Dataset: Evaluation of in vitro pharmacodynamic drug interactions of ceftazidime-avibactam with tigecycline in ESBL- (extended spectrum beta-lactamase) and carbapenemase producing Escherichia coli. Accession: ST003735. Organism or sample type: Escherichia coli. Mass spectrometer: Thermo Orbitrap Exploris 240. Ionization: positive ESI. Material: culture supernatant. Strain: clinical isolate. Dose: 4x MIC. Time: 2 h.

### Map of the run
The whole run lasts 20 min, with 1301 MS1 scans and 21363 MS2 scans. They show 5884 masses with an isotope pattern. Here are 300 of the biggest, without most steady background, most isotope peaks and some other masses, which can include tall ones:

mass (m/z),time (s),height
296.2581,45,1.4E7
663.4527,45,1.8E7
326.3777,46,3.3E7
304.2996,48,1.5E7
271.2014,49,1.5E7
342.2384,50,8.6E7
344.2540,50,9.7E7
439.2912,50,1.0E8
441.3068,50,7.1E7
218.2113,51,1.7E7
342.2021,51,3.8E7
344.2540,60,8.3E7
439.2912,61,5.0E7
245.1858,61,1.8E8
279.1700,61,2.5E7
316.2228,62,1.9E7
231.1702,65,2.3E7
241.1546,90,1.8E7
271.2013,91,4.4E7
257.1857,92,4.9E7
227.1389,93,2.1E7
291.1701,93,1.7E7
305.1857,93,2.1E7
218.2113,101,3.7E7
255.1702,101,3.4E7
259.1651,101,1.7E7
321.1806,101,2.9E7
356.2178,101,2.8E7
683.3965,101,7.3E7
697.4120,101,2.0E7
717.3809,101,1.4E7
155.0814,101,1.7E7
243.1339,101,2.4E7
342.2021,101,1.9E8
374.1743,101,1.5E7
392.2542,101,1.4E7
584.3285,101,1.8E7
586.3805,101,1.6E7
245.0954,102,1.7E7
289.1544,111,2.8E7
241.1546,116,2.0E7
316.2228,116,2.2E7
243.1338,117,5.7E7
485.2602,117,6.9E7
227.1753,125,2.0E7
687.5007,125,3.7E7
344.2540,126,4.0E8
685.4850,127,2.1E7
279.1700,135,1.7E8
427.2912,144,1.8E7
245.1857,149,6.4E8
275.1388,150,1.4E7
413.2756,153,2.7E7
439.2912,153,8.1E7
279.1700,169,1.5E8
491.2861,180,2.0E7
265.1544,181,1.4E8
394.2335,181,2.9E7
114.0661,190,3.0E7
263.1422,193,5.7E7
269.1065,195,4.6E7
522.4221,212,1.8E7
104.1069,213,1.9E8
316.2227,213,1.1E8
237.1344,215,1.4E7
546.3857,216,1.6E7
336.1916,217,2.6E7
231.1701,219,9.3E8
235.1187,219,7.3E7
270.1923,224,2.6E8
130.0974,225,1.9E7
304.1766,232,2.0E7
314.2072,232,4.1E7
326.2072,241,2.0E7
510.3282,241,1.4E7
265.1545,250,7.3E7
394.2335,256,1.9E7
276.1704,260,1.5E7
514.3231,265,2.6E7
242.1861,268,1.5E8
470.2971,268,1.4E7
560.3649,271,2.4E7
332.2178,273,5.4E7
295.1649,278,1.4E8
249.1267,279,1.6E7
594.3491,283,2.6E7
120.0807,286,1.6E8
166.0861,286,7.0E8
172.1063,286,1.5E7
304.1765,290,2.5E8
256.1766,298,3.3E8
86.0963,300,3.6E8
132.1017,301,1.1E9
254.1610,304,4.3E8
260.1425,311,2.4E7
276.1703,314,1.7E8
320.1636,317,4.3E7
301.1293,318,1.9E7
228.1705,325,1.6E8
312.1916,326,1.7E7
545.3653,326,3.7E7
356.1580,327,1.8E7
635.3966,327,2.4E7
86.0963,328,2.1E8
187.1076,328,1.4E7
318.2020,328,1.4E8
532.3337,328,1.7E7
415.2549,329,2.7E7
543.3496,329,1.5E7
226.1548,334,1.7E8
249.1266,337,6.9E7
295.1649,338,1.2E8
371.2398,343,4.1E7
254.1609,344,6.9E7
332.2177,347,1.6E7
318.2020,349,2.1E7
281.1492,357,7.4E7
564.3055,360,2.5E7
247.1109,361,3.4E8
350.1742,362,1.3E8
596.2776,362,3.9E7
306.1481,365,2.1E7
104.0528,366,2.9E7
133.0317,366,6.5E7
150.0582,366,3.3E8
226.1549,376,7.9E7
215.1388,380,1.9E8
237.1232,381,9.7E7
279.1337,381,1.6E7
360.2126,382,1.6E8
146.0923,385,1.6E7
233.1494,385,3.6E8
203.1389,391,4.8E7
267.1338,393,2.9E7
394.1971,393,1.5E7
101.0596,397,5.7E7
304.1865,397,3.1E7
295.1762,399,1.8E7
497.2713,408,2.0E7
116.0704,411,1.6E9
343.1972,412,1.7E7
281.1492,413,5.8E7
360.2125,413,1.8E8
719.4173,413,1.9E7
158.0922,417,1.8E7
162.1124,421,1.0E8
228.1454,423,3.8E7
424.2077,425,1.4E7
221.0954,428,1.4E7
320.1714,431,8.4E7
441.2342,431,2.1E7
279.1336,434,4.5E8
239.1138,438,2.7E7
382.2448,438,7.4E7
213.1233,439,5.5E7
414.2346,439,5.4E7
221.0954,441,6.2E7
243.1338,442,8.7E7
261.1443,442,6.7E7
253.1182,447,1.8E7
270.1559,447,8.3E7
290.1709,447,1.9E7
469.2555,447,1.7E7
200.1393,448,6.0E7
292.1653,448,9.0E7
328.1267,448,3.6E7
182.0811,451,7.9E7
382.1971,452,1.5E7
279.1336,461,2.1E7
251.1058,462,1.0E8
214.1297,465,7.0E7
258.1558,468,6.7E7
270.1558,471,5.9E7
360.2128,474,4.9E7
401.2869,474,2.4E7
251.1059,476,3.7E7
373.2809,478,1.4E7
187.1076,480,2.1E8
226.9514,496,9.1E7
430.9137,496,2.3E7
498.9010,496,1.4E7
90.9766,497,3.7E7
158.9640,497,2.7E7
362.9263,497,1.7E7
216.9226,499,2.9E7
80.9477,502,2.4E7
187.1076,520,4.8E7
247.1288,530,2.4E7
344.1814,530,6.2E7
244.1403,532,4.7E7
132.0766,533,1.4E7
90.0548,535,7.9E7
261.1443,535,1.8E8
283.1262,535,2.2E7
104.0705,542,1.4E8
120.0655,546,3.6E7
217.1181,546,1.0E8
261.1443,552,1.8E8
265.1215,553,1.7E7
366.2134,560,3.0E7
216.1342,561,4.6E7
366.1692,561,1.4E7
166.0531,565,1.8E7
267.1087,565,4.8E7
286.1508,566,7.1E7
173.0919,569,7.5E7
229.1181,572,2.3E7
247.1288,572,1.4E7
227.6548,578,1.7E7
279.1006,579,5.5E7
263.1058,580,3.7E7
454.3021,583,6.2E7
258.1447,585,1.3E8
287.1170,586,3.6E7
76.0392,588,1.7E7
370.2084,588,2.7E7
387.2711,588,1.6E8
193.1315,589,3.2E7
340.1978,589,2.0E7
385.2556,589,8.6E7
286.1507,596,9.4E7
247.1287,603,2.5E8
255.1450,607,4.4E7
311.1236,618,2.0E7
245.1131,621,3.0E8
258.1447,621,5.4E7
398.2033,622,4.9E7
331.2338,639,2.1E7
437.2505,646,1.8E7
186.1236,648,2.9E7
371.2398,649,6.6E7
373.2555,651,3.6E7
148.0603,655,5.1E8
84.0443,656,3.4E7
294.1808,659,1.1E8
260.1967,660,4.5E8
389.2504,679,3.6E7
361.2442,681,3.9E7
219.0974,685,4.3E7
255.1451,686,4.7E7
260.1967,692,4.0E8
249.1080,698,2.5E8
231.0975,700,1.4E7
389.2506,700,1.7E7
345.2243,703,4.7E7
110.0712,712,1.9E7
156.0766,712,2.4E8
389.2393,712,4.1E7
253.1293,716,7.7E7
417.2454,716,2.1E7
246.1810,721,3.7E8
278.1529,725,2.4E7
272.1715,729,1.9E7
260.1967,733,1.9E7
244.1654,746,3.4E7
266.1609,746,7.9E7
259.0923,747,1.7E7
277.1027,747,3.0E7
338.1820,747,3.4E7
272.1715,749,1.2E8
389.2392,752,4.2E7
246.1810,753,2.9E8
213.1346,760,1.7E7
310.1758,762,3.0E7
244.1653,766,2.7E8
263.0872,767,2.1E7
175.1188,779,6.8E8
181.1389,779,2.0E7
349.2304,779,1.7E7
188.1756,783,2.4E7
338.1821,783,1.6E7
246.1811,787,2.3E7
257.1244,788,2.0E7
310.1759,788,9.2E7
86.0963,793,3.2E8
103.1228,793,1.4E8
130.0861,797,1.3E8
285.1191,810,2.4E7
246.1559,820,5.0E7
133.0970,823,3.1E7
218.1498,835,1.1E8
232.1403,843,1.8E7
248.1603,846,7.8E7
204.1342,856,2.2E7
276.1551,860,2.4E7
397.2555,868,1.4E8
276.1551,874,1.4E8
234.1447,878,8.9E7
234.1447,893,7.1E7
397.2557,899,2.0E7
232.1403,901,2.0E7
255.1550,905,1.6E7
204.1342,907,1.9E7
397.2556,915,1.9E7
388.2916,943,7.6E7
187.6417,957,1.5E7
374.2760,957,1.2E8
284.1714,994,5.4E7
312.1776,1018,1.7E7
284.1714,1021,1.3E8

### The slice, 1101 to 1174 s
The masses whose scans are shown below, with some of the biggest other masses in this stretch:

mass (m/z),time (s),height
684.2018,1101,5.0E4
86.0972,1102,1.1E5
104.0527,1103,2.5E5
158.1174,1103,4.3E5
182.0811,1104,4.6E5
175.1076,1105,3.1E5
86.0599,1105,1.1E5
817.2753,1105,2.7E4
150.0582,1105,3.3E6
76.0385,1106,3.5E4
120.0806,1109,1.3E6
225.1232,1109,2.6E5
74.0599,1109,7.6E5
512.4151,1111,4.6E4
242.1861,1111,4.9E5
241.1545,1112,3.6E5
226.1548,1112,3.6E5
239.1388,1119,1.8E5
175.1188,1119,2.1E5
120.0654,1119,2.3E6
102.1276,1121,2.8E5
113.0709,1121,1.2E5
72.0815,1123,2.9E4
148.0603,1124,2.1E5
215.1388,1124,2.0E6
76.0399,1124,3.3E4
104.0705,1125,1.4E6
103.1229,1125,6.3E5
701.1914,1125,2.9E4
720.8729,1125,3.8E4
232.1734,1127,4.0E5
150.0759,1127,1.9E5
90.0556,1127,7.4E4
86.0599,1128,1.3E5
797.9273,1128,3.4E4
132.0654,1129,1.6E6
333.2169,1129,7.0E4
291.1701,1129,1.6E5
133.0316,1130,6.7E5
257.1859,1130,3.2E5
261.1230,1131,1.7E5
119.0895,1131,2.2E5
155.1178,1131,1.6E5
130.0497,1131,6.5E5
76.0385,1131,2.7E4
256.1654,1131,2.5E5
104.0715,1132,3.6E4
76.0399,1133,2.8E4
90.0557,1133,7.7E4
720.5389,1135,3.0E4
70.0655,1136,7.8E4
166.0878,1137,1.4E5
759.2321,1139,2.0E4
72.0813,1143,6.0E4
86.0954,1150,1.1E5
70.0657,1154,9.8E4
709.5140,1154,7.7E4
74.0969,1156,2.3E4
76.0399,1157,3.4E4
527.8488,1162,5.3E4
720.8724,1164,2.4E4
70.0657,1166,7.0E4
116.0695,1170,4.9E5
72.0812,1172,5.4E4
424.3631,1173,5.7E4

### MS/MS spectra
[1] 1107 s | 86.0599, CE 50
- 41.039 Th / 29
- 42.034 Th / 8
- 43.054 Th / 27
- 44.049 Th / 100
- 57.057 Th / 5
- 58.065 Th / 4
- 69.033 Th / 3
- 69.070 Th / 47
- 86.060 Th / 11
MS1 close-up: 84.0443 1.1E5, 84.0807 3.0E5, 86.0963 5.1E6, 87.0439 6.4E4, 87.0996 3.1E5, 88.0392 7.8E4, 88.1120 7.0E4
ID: C4H8NO+; most likely C4H7NO as [M+H]+. No structure assigned. Estimated probability 0.90. The spectrum may be mixed.
Chance of each structure for C4H7NO [M+H]+: pyrrolidin-3-one, O=C1CCNC1 0.10; 2-methylazetidin-3-one, CC1NCC1=O 0.03; not listed 0.87
Annotated peaks: 41.039: C3H5+; 42.034: C2H4N+; 43.054: C3H7+; 44.049: C2H6N+; 58.065: C3H8N+; 86.060: C4H8NO+ precursor

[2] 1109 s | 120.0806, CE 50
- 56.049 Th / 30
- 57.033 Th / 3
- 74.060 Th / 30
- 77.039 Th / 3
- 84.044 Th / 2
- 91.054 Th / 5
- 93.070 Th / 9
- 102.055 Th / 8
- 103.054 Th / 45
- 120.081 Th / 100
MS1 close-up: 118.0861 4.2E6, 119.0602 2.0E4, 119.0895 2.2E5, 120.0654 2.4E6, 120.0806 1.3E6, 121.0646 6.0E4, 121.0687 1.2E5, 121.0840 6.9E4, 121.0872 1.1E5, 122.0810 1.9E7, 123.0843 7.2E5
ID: The ion is C8H10N+. May be an in-source fragment. Estimated probability 1.00.
Annotated peaks: 56.049: C3H6N+; 77.039: C6H5+; 91.054: C7H7+; 93.070: C7H9+; 103.054: C8H7+; 120.081: C8H10N+ precursor

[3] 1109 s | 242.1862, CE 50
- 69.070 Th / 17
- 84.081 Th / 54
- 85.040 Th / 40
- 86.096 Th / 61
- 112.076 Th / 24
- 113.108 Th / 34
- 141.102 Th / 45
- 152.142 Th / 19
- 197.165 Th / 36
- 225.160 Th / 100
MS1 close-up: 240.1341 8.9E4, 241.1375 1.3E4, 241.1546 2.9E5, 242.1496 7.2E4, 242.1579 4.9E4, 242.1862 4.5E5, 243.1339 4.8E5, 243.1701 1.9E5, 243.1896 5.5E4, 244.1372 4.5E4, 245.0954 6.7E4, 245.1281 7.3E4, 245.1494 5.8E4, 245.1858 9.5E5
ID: The ion is C12H24N3O2+. Estimated probability 0.98.
Annotated peaks: 69.070: C5H9+; 84.081: C5H10N+; 85.040: C3H5N2O+; 86.096: C5H12N+; 112.076: C6H10NO+; 113.108: C6H13N2+; 141.102: C7H13N2O+; 152.142: C10H18N+; 197.165: C11H21N2O+; 225.160: C12H21N2O2+

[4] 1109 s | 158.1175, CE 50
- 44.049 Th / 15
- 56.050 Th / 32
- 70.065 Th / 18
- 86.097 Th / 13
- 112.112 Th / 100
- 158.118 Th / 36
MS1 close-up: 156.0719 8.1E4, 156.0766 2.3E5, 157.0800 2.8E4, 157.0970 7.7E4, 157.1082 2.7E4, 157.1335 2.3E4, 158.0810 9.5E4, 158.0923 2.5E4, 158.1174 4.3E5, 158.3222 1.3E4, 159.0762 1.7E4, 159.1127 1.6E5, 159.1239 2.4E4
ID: C8H16NO2+; most likely C8H15NO2 as [M+H]+. No structure assigned. Estimated probability 0.86. Likely class: Carboxylic acids and derivatives.
Chance of each structure for C8H15NO2 [M+H]+: 2-(ethenylamino)-4-methylpentanoic acid, C=CNC(CC(C)C)C(=O)O 0.19; 2-methyl-4-(2-methylpropyl)-1,3-oxazolidin-5-one, CC(C)CC1NC(C)OC1=O 0.09; 2-(pentylideneamino)propanoic acid, CCCCC=NC(C)C(=O)O 0.06; C=CNC(C(=O)O)C(C)CC (in silico) 0.05; not listed 0.61
Annotated peaks: 44.049: C2H6N+; 56.050: C3H6N+; 70.065: C4H8N+; 86.097: C5H12N+; 112.112: C7H14N+; 158.118: C8H16NO2+ precursor

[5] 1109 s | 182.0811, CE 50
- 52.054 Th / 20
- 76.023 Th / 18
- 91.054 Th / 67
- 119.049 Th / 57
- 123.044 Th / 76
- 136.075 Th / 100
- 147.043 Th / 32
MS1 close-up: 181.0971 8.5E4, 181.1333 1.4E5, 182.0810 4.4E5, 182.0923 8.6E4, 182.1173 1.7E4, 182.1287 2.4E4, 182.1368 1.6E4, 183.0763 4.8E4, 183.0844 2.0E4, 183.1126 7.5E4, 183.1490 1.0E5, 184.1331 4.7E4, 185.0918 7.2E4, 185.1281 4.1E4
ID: Putatively Tyrosine (C9H11NO3, [M+H]+): NC(Cc1ccc(O)cc1)C(=O)O. (Carboxylic acids and derivatives).
Annotated peaks: 91.054: C7H7+ benzyl/tropylium; 119.049: C8H7O+; 123.044: C7H7O2+; 136.075: C8H10NO+ tyrosine immonium; 147.043: C9H7O2+

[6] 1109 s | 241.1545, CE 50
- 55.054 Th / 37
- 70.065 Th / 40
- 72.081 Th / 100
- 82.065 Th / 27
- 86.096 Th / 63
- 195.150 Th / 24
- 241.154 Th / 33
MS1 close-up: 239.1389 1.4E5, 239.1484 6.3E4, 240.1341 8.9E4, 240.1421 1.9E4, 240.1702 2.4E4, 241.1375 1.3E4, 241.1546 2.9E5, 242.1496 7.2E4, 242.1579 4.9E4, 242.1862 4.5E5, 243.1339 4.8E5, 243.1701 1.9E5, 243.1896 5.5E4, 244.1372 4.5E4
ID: The ion is C12H21N2O3+. Estimated probability 1.00. Likely class: Carboxylic acids and derivatives.
Annotated peaks: 55.054: C4H7+; 70.065: C4H8N+; 72.081: C4H10N+; 82.065: C5H8N+; 86.096: C5H12N+; 241.154: C12H21N2O3+ precursor

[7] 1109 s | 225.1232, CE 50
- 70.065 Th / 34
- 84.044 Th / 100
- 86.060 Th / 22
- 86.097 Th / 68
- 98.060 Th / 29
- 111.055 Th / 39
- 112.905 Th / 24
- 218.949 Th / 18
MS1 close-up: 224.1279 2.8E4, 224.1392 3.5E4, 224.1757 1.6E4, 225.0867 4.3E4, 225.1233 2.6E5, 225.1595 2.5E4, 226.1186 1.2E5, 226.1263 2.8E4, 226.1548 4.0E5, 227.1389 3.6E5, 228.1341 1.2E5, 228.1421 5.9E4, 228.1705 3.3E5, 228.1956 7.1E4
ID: The ion is C11H17N2O3+. Estimated probability 1.00.
Chance of each structure: CC(C)CC1NC(=O)C2CC(=O)CN2C1=O as [M+H]+ (in silico) 0.04; CC(C)CC1NC(=O)C(CCC(=O)O)NC1=O as [M+H-H2O]+ 0.03; Pyroglutamylleucine, CC(C)CC(NC(=O)C1CCC(=O)N1)C(=O)O as [M+H-H2O]+ 0.03; not listed 0.90
Annotated peaks: 70.065: C4H8N+; 84.044: C4H6NO+; 86.060: C4H8NO+; 86.097: C5H12N+; 98.060: C5H8NO+; 111.055: C5H7N2O+

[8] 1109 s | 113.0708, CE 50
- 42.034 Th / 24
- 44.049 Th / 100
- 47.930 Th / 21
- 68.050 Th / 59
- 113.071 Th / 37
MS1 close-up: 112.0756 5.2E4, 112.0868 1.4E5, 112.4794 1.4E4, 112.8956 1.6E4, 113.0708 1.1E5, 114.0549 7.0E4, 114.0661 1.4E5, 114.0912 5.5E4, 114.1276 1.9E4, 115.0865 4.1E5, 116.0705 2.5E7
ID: The ion is C5H9N2O+. Estimated probability 0.98.
Annotated peaks: 42.034: C2H4N+; 44.049: C2H6N+; 68.050: C4H6N+; 113.071: C5H9N2O+ precursor

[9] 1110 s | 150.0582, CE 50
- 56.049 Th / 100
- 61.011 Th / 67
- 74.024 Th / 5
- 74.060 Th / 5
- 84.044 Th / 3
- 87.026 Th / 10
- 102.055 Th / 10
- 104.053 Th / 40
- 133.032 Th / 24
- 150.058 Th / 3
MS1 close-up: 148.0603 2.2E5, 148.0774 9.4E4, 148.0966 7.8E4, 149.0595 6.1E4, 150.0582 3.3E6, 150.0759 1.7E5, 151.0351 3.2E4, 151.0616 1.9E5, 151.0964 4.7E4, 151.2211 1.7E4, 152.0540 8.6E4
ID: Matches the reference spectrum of Methionine. Formula C5H11NO2S, ion [M+H]+, structure CSCCC(N)C(=O)O. Stereochemistry is not determined. (Organic acids and derivatives / Carboxylic acids and derivatives).
Annotated peaks: 56.049: C3H6N+; 61.011: C2H5S+; 74.024: C2H4NO2+; 74.060: C3H8NO+; 84.044: C4H6NO+; 87.026: C4H7S+; 102.055: C4H8NO2+; 104.053: C4H10NS+; 133.032: C5H9O2S+; 150.058: C5H12NO2S+ precursor

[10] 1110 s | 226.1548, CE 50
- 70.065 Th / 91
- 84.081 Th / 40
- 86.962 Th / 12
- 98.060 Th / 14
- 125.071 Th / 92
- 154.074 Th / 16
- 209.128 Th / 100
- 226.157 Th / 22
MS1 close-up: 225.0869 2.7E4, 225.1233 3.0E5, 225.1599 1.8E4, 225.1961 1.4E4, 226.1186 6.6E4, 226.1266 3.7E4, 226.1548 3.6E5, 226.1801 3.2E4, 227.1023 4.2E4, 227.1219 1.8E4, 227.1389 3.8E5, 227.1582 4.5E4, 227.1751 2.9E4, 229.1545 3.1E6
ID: C11H20N3O2+; most likely C11H19N3O2 as [M+H]+. No structure assigned. Estimated probability 0.82. Likely class: Carboxylic acids and derivatives.
Annotated peaks: 70.065: C4H8N+; 84.081: C5H10N+; 98.060: C5H8NO+; 125.071: C6H9N2O+; 154.074: C7H10N2O2+•; 209.128: C11H17N2O2+; 226.157: C11H20N3O2+ precursor

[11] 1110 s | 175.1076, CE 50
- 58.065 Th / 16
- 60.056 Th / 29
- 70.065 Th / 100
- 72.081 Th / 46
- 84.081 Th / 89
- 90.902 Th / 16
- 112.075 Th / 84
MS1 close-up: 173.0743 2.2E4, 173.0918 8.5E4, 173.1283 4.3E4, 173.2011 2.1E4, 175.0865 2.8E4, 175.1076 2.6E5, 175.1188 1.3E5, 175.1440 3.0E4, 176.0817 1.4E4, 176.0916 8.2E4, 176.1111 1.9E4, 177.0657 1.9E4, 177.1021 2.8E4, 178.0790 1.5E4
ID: The ion is C7H15N2O3+. Estimated probability 0.99. Likely class: Carboxylic acids and derivatives.
Chance of each structure for C7H14N2O3 [M+H]+: N-epsilon-Formyl-L-lysine, NC(CCCCNC=O)C(=O)O 0.20; not listed 0.80
Annotated peaks: 58.065: C3H8N+; 70.065: C4H8N+; 72.081: C4H10N+; 84.081: C5H10N+; 112.075: C6H10NO+

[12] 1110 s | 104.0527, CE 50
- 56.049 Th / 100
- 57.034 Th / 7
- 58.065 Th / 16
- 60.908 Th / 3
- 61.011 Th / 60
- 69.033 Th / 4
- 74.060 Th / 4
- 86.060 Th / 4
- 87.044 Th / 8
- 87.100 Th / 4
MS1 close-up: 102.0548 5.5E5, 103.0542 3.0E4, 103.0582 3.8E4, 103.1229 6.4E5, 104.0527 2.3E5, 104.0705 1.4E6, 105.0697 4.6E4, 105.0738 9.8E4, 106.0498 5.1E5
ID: The ion is C4H10NS+. May be an in-source fragment. Estimated probability 1.00.
Annotated peaks: 56.049: C3H6N+; 58.065: C3H8N+; 61.011: C2H5S+

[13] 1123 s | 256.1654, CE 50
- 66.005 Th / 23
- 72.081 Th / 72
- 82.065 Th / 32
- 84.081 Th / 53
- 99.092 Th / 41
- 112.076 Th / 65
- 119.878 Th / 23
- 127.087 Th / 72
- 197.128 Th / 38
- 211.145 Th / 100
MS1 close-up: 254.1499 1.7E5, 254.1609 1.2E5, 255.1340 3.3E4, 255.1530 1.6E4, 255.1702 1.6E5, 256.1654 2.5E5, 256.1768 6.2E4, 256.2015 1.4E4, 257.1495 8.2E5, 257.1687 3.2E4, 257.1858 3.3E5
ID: The ion is C12H22N3O3+. Estimated probability 0.99. Likely class: Carboxylic acids and derivatives.
Annotated peaks: 72.081: C4H10N+; 82.065: C5H8N+; 84.081: C5H10N+; 99.092: C5H11N2+; 112.076: C6H10NO+; 127.087: C6H11N2O+; 197.128: C10H17N2O2+

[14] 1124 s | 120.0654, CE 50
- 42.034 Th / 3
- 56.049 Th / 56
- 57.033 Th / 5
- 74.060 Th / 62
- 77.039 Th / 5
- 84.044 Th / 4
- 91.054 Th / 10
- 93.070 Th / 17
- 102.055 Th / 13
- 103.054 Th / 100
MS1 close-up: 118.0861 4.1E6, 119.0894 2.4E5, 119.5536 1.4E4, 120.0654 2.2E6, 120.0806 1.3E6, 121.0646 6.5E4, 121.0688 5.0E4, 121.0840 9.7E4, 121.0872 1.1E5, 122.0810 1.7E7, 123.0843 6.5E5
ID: The ion is C4H10NO3+. Estimated probability 1.00. Likely class: Carboxylic acids and derivatives.
Annotated peaks: 56.049: C3H6N+; 57.033: C3H5O+; 74.060: C3H8NO+; 84.044: C4H6NO+; 102.055: C4H8NO2+

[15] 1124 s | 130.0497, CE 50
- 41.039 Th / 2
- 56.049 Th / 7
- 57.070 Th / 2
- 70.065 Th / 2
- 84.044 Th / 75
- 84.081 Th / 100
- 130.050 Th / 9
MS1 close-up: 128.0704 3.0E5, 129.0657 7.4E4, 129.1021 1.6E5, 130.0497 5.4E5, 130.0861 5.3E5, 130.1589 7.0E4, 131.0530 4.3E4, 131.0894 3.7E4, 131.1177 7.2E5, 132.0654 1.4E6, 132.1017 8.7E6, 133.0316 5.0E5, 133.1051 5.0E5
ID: The ion is C5H8NO3+. Much of the strong signal is not assigned to this ion. The spectrum may be mixed.

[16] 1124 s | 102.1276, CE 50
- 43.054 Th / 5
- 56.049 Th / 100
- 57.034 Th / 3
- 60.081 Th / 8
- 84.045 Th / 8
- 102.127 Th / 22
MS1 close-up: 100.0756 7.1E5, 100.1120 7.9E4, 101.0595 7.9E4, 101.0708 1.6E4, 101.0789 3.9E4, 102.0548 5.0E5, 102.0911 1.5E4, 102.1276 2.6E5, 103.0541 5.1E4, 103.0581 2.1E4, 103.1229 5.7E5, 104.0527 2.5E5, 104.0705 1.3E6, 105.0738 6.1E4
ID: The ion is C6H16N+. The spectrum may be mixed.

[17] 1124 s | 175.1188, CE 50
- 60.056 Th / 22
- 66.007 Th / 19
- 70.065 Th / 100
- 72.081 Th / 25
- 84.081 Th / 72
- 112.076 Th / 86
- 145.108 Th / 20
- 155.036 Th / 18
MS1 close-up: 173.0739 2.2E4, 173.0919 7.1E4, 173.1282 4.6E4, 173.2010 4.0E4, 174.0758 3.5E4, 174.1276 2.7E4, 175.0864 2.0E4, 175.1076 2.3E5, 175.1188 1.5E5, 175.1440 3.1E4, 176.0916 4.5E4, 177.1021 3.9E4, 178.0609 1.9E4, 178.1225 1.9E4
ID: Likely Arginine, NC(N)=NCCCC(N)C(=O)O (C6H14N4O2, [M+H]+). Estimated probability 0.74. Likely class: Carboxylic acids and derivatives. The spectrum may be mixed.
Chance of each structure for C6H14N4O2 [M+H]+: Arginine, NC(N)=NCCCC(N)C(=O)O 0.74; not listed 0.26
Annotated peaks: 70.065: C4H8N+; 72.081: C4H10N+; 84.081: C5H10N+; 145.108: C5H13N4O+

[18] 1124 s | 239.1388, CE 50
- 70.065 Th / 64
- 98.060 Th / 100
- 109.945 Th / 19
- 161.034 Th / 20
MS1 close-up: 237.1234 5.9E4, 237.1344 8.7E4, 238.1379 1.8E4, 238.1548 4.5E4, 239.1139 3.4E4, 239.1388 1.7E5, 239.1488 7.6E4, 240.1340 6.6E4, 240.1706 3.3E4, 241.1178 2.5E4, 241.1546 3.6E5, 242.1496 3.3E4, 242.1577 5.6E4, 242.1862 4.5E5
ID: C12H19N2O3+; most likely C12H18N2O3 as [M+H]+. No structure assigned. Estimated probability 0.73.
Annotated peaks: 70.065: C4H8N+; 98.060: C5H8NO+

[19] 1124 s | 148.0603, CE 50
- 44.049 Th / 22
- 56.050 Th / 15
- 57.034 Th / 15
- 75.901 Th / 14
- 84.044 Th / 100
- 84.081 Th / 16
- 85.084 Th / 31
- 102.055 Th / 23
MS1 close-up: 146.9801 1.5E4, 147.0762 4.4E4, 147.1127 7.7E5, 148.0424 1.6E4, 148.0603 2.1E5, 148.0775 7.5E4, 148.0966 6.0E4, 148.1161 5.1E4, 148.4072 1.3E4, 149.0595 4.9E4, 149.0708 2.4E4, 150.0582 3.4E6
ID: [M+H]+ of C5H9NO4; best candidate, uncertain: glutamic acid, NC(CCC(=O)O)C(=O)O. Estimated probability 0.60. Likely class: Carboxylic acids and derivatives. The spectrum may be mixed.
Chance of each structure for C5H9NO4 [M+H]+: glutamic acid, NC(CCC(=O)O)C(=O)O 0.60; not listed 0.40
Annotated peaks: 44.049: C2H6N+; 56.050: C3H6N+; 57.034: C3H5O+; 84.044: C4H6NO+; 102.055: C4H8NO2+

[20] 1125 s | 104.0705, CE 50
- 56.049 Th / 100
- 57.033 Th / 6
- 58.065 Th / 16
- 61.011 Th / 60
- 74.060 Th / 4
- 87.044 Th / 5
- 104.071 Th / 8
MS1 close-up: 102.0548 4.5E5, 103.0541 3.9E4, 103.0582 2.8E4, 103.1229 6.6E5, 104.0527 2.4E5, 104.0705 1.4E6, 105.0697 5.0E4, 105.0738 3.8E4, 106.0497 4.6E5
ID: C4H10NO2+; most likely C4H9NO2 as [M+H]+. No structure assigned. Estimated probability 0.86.
Chance of each structure for C4H9NO2 [M+H]+: (3-aminooxetan-3-yl)methanol, NC1(CO)COC1 0.11; not listed 0.89
Annotated peaks: 56.049: C3H6N+; 57.033: C3H5O+; 58.065: C3H8N+; 87.044: C4H7O2+; 104.071: C4H10NO2+ precursor

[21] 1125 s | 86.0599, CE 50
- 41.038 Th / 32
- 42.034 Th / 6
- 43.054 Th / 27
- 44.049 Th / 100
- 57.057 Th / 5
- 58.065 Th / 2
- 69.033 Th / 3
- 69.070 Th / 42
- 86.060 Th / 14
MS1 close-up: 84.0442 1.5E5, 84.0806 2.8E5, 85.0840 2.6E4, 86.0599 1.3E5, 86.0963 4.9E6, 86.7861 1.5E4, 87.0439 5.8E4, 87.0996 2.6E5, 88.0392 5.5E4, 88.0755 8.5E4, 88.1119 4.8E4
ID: C4H8NO+; most likely C4H7NO as [M+H]+. No structure assigned. Estimated probability 0.90. The spectrum may be mixed.
Chance of each structure for C4H7NO [M+H]+: pyrrolidin-3-one, O=C1CCNC1 0.10; 2-methylazetidin-3-one, CC1NCC1=O 0.03; not listed 0.87
Annotated peaks: 41.038: C3H5+; 42.034: C2H4N+; 43.054: C3H7+; 44.049: C2H6N+; 86.060: C4H8NO+ precursor

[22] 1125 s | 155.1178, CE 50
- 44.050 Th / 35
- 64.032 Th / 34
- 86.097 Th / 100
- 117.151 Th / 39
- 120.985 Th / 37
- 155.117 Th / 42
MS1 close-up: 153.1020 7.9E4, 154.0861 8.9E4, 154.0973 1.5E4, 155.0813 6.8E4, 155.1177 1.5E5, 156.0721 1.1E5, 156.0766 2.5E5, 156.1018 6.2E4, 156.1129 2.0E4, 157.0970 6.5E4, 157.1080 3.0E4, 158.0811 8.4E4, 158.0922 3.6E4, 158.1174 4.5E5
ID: C8H15N2O+; most likely C8H14N2O as [M+H]+. No structure assigned. Estimated probability 0.79.
Annotated peaks: 44.050: C2H6N+; 86.097: C5H12N+; 155.117: C8H15N2O+ precursor

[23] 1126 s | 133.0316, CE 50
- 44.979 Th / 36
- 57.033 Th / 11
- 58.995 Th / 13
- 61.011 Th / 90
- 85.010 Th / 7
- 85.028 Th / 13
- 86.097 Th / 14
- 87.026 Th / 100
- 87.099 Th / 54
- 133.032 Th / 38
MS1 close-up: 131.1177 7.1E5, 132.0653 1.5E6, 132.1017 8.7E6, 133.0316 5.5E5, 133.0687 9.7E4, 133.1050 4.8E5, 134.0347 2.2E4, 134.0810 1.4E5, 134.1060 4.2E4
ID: Mass differences fit CH2O2 to 87.026. Small ions: 85.028 C4H5O2+, 57.033 C3H5O+. No formula scored well. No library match. The spectrum may be mixed.

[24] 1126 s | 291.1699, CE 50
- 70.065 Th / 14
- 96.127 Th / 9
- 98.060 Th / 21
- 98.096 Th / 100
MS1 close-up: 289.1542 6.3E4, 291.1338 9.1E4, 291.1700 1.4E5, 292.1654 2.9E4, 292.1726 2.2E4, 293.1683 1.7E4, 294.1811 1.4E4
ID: [M+H]+ of C16H22N2O3; a weak lead is ethyl piperidinoacetylaminobenzoate, CCOC(=O)c1ccc(NC(=O)CN2CCCCC2)cc1 or something close to it. Estimated probability 0.52. Likely class: Benzene and substituted derivatives.
Chance of each structure for C16H22N2O3 [M+H]+: ethyl piperidinoacetylaminobenzoate, CCOC(=O)c1ccc(NC(=O)CN2CCCCC2)cc1 0.42; CN1CCCCC1C(=O)NC(Cc1ccccc1)C(=O)O 0.05; not listed 0.53
Annotated peaks: 70.065: C4H8N+; 98.060: C5H8NO+; 98.096: C6H12N+

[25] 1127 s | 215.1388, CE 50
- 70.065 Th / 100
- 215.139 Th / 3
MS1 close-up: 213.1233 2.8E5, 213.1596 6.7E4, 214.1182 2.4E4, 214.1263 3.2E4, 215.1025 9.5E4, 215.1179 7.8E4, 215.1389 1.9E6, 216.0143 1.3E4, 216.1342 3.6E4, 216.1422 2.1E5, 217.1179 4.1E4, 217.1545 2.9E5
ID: Likely H-Pro-Val-OH, CC(C)C(NC(=O)C1CCCN1)C(=O)O or a close isomer (C10H18N2O3, [M+H]+). Estimated probability 0.78. Likely class: Carboxylic acids and derivatives.
Annotated peaks: 70.065: C4H8N+; 215.139: C10H19N2O3+ precursor

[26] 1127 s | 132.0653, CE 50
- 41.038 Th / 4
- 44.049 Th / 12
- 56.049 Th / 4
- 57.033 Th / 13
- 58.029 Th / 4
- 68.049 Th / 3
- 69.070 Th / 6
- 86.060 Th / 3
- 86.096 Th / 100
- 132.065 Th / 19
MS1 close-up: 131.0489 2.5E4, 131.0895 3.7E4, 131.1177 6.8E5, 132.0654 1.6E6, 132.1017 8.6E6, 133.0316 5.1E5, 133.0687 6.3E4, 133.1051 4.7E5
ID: The ion is C5H10NO3+. Much of the strong signal is not assigned to this ion. The spectrum may be mixed.

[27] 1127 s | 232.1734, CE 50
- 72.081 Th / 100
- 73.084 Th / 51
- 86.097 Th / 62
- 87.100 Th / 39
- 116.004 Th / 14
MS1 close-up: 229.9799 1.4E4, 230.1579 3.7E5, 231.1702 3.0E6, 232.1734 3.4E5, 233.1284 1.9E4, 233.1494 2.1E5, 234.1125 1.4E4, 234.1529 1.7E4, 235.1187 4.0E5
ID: [M+H]+ of C11H22N2O3; a weak lead is ValylIsoleucine, CCC(C)C(NC(=O)C(N)C(C)C)C(=O)O or something close to it. Estimated probability 0.51. Likely class: Carboxylic acids and derivatives. What was isolated is the M+1 isotope of that ion.

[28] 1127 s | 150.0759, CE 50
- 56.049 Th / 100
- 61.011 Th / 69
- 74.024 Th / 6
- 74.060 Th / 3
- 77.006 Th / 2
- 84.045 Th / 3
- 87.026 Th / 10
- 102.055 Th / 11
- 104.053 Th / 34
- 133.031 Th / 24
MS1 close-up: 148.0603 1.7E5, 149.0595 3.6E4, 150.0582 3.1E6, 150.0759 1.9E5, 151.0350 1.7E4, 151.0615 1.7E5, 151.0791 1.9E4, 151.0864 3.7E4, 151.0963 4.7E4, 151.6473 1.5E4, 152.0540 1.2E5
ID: C5H12NO4+; most likely C5H11NO4 as [M+H]+. No structure assigned. Much of the strong signal is not assigned to this ion. The spectrum may be mixed.

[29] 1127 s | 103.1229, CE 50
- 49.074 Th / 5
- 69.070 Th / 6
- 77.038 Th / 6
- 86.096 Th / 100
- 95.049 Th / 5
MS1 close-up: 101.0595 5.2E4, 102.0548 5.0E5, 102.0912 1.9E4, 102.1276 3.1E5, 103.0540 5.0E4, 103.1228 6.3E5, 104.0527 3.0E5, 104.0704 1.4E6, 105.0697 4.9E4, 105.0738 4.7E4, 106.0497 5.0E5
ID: Likely Cadaverine, NCCCCCN (C5H14N2, [M+H]+). Estimated probability 0.86. Likely class: Organonitrogen compounds.
Chance of each structure for C5H14N2 [M+H]+: Cadaverine, NCCCCCN 0.86; not listed 0.14
Annotated peaks: 86.096: C5H12N+

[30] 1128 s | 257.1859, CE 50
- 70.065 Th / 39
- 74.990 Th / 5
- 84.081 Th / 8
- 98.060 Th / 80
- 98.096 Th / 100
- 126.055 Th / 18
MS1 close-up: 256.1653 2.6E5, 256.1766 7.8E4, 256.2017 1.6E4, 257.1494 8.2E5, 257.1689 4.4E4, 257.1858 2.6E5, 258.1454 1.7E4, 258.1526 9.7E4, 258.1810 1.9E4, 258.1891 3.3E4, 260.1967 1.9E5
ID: Ion formula probably C13H25N2O3+. Estimated probability 0.83. The spectrum may be mixed.
Annotated peaks: 70.065: C4H8N+; 84.081: C5H10N+; 98.060: C5H8NO+; 98.096: C6H12N+; 126.055: C6H8NO2+

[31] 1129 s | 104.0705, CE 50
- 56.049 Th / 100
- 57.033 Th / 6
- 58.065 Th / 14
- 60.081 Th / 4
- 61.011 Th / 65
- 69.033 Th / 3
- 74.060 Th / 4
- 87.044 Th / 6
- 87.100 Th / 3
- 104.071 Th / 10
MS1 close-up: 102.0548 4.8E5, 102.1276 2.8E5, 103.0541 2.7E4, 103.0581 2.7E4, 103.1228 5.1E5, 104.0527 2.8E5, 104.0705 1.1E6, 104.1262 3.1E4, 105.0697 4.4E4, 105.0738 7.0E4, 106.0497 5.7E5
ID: C4H10NO2+; most likely C4H9NO2 as [M+H]+. No structure assigned. Estimated probability 0.86.
Chance of each structure for C4H9NO2 [M+H]+: (3-aminooxetan-3-yl)methanol, NC1(CO)COC1 0.11; not listed 0.89
Annotated peaks: 56.049: C3H6N+; 57.033: C3H5O+; 58.065: C3H8N+; 87.044: C4H7O2+; 104.071: C4H10NO2+ precursor

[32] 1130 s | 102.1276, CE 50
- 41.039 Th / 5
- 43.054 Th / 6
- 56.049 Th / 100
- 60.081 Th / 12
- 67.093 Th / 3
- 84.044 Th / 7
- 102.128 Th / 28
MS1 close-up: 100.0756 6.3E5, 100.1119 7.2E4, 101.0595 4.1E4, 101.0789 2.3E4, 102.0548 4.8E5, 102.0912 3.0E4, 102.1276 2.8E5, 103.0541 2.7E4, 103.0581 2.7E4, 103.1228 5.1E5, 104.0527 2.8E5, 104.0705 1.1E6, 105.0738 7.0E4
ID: C6H16N+; most likely C6H15N as [M+H]+. No structure assigned. The spectrum may be mixed.

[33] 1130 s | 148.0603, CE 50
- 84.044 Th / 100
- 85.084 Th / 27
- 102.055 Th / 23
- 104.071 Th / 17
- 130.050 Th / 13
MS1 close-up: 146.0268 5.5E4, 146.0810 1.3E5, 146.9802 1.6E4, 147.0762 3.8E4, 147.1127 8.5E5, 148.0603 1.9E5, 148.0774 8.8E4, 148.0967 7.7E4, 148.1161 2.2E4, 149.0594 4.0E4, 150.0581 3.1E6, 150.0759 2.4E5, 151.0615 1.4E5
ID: C5H10NO4+; most likely C5H9NO4 as [M+H]+. No structure assigned. Estimated probability 0.89. Likely class: Carboxylic acids and derivatives. The spectrum may be mixed.
Chance of each structure for C5H9NO4 [M+H]+: glutamic acid, NC(CCC(=O)O)C(=O)O 0.43; 4-Hydroxyglutamate semialdehyde, NC(CC(O)C=O)C(=O)O 0.07; 2-hydroxyglutaramic acid, NC(=O)CCC(O)C(=O)O 0.05; not listed 0.45
Annotated peaks: 84.044: C4H6NO+; 102.055: C4H8NO2+; 104.071: C4H10NO2+; 130.050: C5H8NO3+

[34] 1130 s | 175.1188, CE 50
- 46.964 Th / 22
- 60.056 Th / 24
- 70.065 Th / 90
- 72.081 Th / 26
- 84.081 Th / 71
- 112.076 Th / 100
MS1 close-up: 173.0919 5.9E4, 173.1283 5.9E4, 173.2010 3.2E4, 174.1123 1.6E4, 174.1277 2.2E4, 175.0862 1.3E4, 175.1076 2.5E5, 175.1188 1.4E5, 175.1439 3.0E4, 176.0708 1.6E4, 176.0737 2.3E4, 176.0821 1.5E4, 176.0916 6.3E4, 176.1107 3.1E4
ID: Likely Arginine, NC(N)=NCCCC(N)C(=O)O (C6H14N4O2, [M+H]+). Estimated probability 0.75. Likely class: Carboxylic acids and derivatives. The spectrum may be mixed.
Chance of each structure for C6H14N4O2 [M+H]+: Arginine, NC(N)=NCCCC(N)C(=O)O 0.75; not listed 0.25
Annotated peaks: 70.065: C4H8N+; 72.081: C4H10N+; 84.081: C5H10N+

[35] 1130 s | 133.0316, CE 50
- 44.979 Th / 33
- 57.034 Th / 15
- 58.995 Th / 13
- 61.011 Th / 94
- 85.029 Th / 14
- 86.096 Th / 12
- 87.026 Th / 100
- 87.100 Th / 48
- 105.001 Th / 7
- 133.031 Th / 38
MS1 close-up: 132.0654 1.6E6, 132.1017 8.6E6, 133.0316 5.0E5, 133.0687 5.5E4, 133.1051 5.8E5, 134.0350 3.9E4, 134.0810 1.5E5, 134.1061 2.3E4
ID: Mass differences fit CH2O2 to 87.026. Small ions: 85.029 C4H5O2+, 57.034 C3H5O+. No formula scored well. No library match. The spectrum may be mixed.

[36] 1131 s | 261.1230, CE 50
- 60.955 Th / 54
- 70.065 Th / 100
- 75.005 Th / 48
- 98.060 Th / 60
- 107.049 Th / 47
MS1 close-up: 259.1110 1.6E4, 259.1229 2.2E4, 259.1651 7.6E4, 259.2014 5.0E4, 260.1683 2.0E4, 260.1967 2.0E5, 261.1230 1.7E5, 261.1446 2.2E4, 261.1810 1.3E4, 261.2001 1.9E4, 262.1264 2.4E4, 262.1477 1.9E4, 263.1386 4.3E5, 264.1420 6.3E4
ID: C14H17N2O3+; most likely C14H16N2O3 as [M+H]+. No structure assigned. Estimated probability 0.76.
Chance of each structure for C14H16N2O3 [M+H]+: cyclo(tyrosyl-prolyl), O=C1NC(Cc2ccc(O)cc2)C(=O)N2CCCC12 0.48; N-(3-acetylphenyl)-1-methyl-5-oxopyrrolidine-2-carboxamide, CC(=O)c1cccc(NC(=O)C2CCC(=O)N2C)c1 0.03; not listed 0.49
Annotated peaks: 70.065: C4H8N+; 98.060: C5H8NO+; 107.049: C7H7O+

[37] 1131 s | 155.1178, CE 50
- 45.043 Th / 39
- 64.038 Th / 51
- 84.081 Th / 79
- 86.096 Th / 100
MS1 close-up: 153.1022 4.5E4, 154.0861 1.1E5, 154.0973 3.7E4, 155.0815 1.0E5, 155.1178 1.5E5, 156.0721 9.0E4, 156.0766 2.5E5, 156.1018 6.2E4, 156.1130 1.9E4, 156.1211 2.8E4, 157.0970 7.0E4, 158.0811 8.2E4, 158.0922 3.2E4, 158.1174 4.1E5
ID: C8H15N2O+; most likely C8H14N2O as [M+H]+. No structure assigned. Estimated probability 0.72.
Annotated peaks: 84.081: C5H10N+; 86.096: C5H12N+

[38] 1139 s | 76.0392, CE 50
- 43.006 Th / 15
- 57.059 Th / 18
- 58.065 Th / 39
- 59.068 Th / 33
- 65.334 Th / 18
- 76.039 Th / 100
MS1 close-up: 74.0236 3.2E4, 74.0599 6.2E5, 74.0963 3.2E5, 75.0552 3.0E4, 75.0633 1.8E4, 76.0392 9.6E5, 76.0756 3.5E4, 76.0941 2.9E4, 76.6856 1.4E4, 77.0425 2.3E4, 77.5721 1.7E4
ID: Ion formula probably C2H6NO2+.

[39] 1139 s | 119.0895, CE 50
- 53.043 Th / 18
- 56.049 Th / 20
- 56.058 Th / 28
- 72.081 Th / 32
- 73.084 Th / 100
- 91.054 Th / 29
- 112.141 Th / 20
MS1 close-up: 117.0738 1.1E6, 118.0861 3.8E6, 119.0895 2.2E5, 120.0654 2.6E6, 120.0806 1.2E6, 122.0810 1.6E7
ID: Mass differences fit CH2O2 to 73.084. No formula scored well. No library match.

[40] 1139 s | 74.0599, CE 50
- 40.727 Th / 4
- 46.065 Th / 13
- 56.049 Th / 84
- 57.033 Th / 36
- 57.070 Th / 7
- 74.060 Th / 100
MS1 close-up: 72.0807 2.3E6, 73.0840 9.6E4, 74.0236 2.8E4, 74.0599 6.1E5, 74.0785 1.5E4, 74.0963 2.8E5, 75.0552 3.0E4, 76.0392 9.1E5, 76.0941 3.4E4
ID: C3H8NO+; most likely C3H7NO as [M+H]+. No structure assigned. Estimated probability 0.89.
Chance of each structure for C3H7NO [M+H]+: Aminoacetone, CC(=O)CN 0.39; Propanamide, CCC(N)=O 0.09; 2-aminoprop-2-en-1-ol, C=C(N)CO 0.03; not listed 0.49
Annotated peaks: 46.065: C2H8N+; 56.049: C3H6N+; 57.033: C3H5O+; 74.060: C3H8NO+ precursor

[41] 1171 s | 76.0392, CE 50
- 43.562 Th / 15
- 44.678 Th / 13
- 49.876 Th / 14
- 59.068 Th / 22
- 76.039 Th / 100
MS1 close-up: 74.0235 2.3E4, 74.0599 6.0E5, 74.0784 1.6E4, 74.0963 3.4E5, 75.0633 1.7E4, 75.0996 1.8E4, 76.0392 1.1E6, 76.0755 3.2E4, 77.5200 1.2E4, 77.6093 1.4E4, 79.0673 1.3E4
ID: Ion formula probably C2H6NO2+. This scan alone may not settle the call.

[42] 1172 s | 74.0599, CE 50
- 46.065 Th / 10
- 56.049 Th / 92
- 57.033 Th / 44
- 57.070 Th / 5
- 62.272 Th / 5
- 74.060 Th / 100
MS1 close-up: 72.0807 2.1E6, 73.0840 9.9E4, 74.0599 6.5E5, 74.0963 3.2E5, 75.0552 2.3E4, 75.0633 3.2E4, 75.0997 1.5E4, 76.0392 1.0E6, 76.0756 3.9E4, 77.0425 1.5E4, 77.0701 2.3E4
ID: C3H8NO+; most likely C3H7NO as [M+H]+. No structure assigned. Estimated probability 0.89.
Chance of each structure for C3H7NO [M+H]+: Aminoacetone, CC(=O)CN 0.39; Propanamide, CCC(N)=O 0.09; 2-aminoprop-2-en-1-ol, C=C(N)CO 0.03; not listed 0.49
Annotated peaks: 46.065: C2H8N+; 56.049: C3H6N+; 57.033: C3H5O+; 74.060: C3H8NO+ precursor

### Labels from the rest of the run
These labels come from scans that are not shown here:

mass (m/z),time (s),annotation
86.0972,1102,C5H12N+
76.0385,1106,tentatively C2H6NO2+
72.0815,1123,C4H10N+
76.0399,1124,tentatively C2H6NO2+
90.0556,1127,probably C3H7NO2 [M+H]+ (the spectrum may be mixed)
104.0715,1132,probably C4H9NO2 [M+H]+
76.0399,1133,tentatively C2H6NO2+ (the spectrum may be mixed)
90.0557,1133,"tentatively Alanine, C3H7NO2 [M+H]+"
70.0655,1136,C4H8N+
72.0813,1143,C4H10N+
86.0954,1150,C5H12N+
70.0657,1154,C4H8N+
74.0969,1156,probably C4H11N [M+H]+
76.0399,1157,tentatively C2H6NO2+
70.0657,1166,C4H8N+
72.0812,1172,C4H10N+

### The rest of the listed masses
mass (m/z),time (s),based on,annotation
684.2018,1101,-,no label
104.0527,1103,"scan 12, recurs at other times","C4H10NS+ (perhaps background, or a peak's tail)"
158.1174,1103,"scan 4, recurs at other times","probably C8H15NO2 [M+H]+ (perhaps background, or a peak's tail)"
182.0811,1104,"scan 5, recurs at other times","putatively Tyrosine, C9H11NO3 [M+H]+ (perhaps background, or a peak's tail)"
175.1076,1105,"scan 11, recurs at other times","C7H15N2O3+ (perhaps background, or a peak's tail)"
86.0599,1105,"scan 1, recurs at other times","probably C4H7NO [M+H]+ (the spectrum may be mixed) (perhaps background, or a peak's tail)"
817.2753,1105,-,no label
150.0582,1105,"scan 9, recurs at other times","putatively Methionine, C5H11NO2S [M+H]+ (perhaps background, or a peak's tail)"
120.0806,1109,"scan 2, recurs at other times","C8H10N+ (perhaps background, or a peak's tail)"
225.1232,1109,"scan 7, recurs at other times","C11H17N2O3+ (perhaps background, or a peak's tail)"
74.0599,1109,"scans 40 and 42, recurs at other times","probably C3H7NO [M+H]+ (perhaps background, or a peak's tail)"
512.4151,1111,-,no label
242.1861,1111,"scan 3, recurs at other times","C12H24N3O2+ (perhaps background, or a peak's tail)"
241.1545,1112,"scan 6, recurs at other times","C12H21N2O3+ (perhaps background, or a peak's tail)"
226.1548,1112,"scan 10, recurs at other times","probably C11H19N3O2 [M+H]+ (perhaps background, or a peak's tail)"
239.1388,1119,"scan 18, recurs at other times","probably C12H18N2O3 [M+H]+ (perhaps background, or a peak's tail)"
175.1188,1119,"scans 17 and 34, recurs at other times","likely Arginine, C6H14N4O2 [M+H]+ (the spectrum may be mixed) (perhaps background, or a peak's tail)"
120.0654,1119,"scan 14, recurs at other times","C4H10NO3+ (perhaps background, or a peak's tail)"
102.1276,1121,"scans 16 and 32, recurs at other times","probably C6H15N [M+H]+ (the spectrum may be mixed) (perhaps background, or a peak's tail)"
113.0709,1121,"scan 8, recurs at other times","C5H9N2O+ (perhaps background, or a peak's tail)"
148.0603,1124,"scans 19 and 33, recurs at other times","tentatively glutamic acid, C5H9NO4 [M+H]+ (the spectrum may be mixed) (perhaps background, or a peak's tail)"
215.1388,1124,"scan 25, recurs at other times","likely H-Pro-Val-OH or an isomer, C10H18N2O3 [M+H]+ (perhaps background, or a peak's tail)"
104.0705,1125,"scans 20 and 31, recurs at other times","probably C4H9NO2 [M+H]+ (perhaps background, or a peak's tail)"
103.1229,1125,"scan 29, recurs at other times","likely Cadaverine, C5H14N2 [M+H]+ (perhaps background, or a peak's tail)"
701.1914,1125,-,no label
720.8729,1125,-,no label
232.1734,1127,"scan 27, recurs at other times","perhaps an isotope peak of C11H23N2O3+ (perhaps background, or a peak's tail)"
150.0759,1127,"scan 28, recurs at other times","probably C5H11NO4 [M+H]+ (the spectrum may be mixed) (perhaps background, or a peak's tail)"
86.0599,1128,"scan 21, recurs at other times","probably C4H7NO [M+H]+ (the spectrum may be mixed) (perhaps background, or a peak's tail)"
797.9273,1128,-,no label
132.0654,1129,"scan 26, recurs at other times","probably C5H10NO3+ (the spectrum may be mixed) (perhaps background, or a peak's tail)"
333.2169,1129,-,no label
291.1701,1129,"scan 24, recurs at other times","tentatively ethyl piperidinoacetylaminobenzoate or an isomer, C16H22N2O3 [M+H]+ (perhaps background, or a peak's tail)"
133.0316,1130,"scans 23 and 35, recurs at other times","no label (perhaps background, or a peak's tail)"
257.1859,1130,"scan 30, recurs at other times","tentatively C13H25N2O3+ (the spectrum may be mixed) (perhaps background, or a peak's tail)"
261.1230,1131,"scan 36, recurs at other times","probably C14H16N2O3 [M+H]+ (perhaps background, or a peak's tail)"
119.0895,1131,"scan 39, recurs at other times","no label (perhaps background, or a peak's tail)"
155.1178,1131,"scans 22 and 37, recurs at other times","probably C8H14N2O [M+H]+ (perhaps background, or a peak's tail)"
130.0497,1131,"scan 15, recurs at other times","probably C5H8NO3+ (the spectrum may be mixed) (perhaps background, or a peak's tail)"
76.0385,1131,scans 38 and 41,tentatively C2H6NO2+
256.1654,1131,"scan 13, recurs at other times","C12H22N3O3+ (perhaps background, or a peak's tail)"
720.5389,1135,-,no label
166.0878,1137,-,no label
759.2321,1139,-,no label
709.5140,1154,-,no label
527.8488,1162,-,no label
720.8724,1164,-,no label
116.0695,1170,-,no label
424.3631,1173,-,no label